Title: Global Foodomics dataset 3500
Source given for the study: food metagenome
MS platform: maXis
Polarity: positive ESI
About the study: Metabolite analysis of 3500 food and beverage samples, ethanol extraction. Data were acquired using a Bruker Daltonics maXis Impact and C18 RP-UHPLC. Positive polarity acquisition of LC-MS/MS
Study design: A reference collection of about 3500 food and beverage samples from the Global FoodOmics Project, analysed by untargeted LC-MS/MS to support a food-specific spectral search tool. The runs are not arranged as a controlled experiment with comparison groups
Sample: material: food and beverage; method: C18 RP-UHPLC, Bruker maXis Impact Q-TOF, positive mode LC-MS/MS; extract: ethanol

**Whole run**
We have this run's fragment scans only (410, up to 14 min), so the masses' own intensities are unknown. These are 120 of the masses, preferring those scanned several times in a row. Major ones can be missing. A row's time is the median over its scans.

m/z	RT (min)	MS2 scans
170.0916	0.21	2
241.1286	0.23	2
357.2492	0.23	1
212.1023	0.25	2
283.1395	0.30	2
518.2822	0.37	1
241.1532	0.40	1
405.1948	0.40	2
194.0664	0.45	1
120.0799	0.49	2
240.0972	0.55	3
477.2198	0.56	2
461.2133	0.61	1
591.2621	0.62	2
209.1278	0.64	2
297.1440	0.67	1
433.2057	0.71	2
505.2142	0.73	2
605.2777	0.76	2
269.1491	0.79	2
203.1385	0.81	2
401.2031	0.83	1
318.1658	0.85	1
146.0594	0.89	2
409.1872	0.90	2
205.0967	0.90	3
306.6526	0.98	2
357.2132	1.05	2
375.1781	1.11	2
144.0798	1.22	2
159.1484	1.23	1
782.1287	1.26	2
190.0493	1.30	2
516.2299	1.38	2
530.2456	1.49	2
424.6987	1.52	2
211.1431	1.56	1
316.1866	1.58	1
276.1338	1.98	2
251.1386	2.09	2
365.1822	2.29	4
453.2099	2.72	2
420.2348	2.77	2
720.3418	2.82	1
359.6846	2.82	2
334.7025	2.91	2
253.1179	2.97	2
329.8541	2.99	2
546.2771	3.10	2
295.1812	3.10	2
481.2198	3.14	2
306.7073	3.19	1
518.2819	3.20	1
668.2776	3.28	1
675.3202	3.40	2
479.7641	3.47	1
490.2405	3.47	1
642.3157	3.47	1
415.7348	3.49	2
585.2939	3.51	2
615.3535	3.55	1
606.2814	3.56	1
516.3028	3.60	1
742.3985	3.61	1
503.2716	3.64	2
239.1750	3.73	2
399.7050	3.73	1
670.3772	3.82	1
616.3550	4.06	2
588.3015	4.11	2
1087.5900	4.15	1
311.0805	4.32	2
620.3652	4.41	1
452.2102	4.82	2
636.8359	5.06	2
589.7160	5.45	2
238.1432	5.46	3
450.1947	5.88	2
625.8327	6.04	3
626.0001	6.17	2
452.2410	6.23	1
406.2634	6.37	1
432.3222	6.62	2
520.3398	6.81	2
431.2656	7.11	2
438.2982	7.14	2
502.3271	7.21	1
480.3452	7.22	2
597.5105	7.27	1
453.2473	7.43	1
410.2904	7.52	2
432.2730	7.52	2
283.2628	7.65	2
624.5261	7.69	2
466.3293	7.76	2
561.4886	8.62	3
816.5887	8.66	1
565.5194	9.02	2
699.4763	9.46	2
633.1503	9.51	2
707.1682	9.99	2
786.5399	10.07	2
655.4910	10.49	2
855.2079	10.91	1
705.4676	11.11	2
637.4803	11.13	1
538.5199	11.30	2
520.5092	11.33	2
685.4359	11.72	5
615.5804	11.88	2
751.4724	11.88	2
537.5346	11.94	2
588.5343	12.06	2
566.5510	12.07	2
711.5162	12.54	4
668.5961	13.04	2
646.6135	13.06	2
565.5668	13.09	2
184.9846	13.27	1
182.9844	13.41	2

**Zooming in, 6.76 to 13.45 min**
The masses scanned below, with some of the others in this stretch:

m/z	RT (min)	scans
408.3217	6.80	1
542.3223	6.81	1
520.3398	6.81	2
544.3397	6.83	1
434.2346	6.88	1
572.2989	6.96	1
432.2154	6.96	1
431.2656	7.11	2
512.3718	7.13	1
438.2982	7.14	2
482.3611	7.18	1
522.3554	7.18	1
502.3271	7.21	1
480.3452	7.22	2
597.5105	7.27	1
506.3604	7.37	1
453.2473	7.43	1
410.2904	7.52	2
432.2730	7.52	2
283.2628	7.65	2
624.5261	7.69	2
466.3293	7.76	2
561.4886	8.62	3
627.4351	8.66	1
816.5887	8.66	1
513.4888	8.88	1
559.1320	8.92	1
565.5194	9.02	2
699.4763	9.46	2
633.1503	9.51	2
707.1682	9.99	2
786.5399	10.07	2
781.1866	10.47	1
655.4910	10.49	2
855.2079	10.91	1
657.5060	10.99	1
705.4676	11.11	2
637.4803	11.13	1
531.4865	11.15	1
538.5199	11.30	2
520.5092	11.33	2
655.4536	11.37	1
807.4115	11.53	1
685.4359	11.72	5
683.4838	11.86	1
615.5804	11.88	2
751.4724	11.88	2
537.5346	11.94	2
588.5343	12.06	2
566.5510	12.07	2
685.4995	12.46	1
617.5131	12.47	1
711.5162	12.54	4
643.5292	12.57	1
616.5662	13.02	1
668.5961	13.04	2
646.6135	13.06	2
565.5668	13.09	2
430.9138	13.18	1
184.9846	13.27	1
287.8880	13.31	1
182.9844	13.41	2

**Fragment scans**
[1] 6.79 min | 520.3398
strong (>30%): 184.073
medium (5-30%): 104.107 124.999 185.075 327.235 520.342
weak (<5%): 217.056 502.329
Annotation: Level 3: LPC 18:2 | C26H50NO7P | [M+H]+.

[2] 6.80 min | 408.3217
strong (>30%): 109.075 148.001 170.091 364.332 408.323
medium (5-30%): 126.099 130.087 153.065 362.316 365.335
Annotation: Ion C23H42N3O3+, likely [M+H]+ of C23H41N3O3; structure open. Class: Carboxylic acids and derivatives.
Ranked candidates for C23H41N3O3 [M+H]+: CCCCCCCCCCCCCCCC(=O)NC(Cc1cncn1C)C(=O)O (in silico) 22% | something else 78%

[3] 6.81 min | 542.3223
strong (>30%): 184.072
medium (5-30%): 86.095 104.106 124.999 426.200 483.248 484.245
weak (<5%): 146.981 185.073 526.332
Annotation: Appears at about the same time as scan 1, and the two masses fit one molecule, C26H50NO7P, as [M+H]+ there and [M+Na]+ here. Going by this scan only: Likely the lipid LPC 20:5 (C28H48NO7P, [M+H]+).

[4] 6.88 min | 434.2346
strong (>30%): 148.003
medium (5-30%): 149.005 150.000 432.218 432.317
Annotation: Best ion formula, uncertain: C22H37NNaO4S+. Another ion of the same compound would help confirm this.

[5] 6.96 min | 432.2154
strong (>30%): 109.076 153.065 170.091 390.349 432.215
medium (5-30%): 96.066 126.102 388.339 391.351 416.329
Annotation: Small ions: 170.091 C7H12N3O2+, 126.102 C6H12N3+.

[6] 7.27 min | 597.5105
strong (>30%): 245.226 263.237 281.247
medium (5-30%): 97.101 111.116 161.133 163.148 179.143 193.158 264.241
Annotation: The ion is C36H69O6+. Class: Fatty Acyls.

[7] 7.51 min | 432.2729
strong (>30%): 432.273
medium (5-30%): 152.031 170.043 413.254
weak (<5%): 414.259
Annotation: Ion C23H39NNaO5+, likely [M+Na]+ of C23H39NO5; structure open. Class: Carboxylic acids and derivatives.

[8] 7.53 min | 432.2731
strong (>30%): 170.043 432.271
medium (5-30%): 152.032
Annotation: The ion is C23H39NNaO5+. A better scan would help confirm this.

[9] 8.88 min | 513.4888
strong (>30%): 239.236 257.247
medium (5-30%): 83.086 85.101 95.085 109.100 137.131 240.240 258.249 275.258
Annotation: The ion is C32H65O4+. Class: Fatty Acyls.

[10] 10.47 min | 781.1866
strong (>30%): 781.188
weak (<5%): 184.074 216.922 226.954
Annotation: Reads as siloxane background ion. A better scan would help confirm this.

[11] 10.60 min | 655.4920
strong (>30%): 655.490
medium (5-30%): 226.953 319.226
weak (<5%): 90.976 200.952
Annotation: Best ion formula, uncertain: C39H68NaO6+. A better scan would help confirm this.

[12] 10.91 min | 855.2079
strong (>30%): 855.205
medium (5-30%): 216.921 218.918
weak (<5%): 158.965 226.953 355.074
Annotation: Reads as siloxane background ion. A better scan would help confirm this.

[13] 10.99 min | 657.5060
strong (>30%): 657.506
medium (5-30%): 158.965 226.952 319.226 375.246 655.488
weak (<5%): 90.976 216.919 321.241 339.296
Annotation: Best ion formula, uncertain: C39H70NaO6+.

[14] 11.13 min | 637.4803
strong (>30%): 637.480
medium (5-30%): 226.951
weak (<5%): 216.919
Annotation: Best ion formula, uncertain: C39H66NaO5+. A better scan would help confirm this.

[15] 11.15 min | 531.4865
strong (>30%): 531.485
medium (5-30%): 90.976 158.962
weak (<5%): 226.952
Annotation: The ion is C32H64N2NaO2+. Another ion of the same compound would help confirm this.

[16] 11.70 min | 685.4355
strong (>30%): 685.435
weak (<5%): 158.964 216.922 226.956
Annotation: The ion is C42H63NaO4P+. Another ion of the same compound would help confirm this.

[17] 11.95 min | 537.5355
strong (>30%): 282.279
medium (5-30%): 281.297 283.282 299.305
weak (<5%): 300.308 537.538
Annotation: Tentatively N-[2-(hexadecanoylamino)ethyl]hexadecanamide, CCCCCCCCCCCCCCCC(=O)NCCNC(=O)CCCCCCCCCCCCCCC or a related isomer (C34H68N2O2, [M+H]+). Class: Fatty Acyls.

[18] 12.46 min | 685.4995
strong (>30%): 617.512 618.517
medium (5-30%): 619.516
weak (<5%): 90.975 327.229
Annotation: Ranked ion formulas (unconfirmed): C40H70NaO7+ 0.10.

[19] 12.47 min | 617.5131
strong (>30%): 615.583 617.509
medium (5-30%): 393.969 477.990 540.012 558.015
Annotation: Reads as inorganic or metal-containing ion. A better scan would help confirm this.

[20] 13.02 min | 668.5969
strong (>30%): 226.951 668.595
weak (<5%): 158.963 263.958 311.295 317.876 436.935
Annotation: The ion is C42H79NNaO3+. Another ion of the same compound would help confirm this.

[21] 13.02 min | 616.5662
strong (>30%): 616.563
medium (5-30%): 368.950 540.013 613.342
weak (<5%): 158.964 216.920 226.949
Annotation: Reads as inorganic or metal-containing ion.

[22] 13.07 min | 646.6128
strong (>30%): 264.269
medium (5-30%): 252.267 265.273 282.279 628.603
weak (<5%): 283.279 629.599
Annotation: [M+H]+ of Cer 18:1;O2/24:2, C42H79NO3 (rule-based lipid annotation).

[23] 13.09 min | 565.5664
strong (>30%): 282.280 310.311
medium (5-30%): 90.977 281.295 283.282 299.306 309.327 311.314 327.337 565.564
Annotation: The ion is C36H73N2O2+. A better scan would help confirm this.

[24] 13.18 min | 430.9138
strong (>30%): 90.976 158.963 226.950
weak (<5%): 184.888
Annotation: Reads as salt cluster ion.

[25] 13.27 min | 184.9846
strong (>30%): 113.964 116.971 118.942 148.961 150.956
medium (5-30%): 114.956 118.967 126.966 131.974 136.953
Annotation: Reads as inorganic or metal-containing ion.

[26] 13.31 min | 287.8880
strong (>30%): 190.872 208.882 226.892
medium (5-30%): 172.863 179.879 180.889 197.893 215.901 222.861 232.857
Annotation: Reads as inorganic or metal-containing ion.

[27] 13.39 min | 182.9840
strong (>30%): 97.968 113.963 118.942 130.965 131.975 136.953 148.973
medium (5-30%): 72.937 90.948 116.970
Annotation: Reads as inorganic or metal-containing ion.

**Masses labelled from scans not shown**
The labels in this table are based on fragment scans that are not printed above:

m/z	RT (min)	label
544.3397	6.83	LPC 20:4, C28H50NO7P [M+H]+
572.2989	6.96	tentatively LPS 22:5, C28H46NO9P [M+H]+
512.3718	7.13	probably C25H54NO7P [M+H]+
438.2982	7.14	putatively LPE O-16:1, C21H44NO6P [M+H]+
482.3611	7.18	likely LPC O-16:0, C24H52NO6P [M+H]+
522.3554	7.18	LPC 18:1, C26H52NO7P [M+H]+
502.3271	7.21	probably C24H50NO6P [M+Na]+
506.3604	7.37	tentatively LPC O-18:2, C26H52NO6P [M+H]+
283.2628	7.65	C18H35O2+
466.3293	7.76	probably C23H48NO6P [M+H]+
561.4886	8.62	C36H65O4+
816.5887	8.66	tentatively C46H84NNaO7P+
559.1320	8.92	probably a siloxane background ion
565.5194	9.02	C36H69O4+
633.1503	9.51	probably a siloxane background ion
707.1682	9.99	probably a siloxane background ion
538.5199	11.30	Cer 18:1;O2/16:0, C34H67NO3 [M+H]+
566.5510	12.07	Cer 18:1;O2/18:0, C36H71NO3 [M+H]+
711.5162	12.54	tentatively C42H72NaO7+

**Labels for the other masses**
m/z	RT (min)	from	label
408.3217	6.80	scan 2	probably C23H41N3O3 [M+H]+
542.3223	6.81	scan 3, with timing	likely LPC 20:5, C28H48NO7P [M+H]+, though it may just be [M+Na]+ of the molecule that gives 520.3398 (LPC 18:2)
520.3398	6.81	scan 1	LPC 18:2, C26H50NO7P [M+H]+
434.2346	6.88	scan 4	tentatively C22H37NNaO4S+
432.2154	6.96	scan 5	unknown
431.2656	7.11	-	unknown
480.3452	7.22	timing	probably [M+H]+ of the molecule that gives 502.3271 (C24H50NO6P)
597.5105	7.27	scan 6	C36H69O6+
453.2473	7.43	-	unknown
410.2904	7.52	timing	probably [M+H]+ of the molecule that gives 432.2730 (C23H39NO5)
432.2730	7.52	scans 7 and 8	probably C23H39NO5 [M+Na]+
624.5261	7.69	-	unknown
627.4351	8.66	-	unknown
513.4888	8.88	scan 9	C32H65O4+
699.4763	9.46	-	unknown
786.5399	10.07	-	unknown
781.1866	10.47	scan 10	probably a siloxane background ion
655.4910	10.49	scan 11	tentatively C39H68NaO6+
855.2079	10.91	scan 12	probably a siloxane background ion
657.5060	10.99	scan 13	tentatively C39H70NaO6+
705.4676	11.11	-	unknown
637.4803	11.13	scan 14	tentatively C39H66NaO5+
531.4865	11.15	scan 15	probably C32H64N2NaO2+
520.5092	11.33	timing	probably [M+H-H2O]+ of the molecule that gives 538.5199 (Cer 18:1;O2/16:0)
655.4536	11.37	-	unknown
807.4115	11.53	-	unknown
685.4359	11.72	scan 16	probably C42H63NaO4P+
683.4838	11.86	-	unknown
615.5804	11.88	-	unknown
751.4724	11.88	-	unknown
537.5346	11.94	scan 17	tentatively N-[2-(hexadecanoylamino)ethyl]hexadecanamide or an isomer, C34H68N2O2 [M+H]+, usually a lab contaminant
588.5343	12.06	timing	probably [M+Na]+ of the molecule that gives 566.5510 (Cer 18:1;O2/18:0)
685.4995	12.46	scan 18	unknown
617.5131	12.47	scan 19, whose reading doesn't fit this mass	unknown
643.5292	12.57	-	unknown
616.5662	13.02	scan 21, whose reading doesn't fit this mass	unknown
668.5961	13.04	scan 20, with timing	probably [M+Na]+ of the molecule that gives 646.6135 (Cer 18:1;O2/24:2)
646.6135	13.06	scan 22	Cer 18:1;O2/24:2, C42H79NO3 [M+H]+
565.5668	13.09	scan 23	probably C36H73N2O2+
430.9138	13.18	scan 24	probably a salt cluster ion
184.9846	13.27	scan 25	probably an inorganic or metal-containing ion
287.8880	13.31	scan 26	probably an inorganic or metal-containing ion
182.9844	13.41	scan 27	probably an inorganic or metal-containing ion

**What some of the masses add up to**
- At 7.21 min, 2 masses probably come from one molecule, C24H50NO6P: 502.3271 [M+Na]+ and 480.3452 [M+H]+.
- At 7.52 min, 2 masses probably come from one molecule, C23H39NO5: 432.2730 [M+Na]+ and 410.2904 [M+H]+.
- At 11.30 min, 2 masses probably come from one molecule, Cer 18:1;O2/16:0 (C34H67NO3): 538.5199 [M+H]+ and 520.5092 [M+H-H2O]+.
- At 12.07 min, 2 masses probably come from one molecule, Cer 18:1;O2/18:0 (C36H71NO3): 566.5510 [M+H]+ and 588.5343 [M+Na]+.
- At 13.06 min, 2 masses probably come from one molecule, Cer 18:1;O2/24:2 (C42H79NO3): 646.6135 [M+H]+ and 668.5961 [M+Na]+.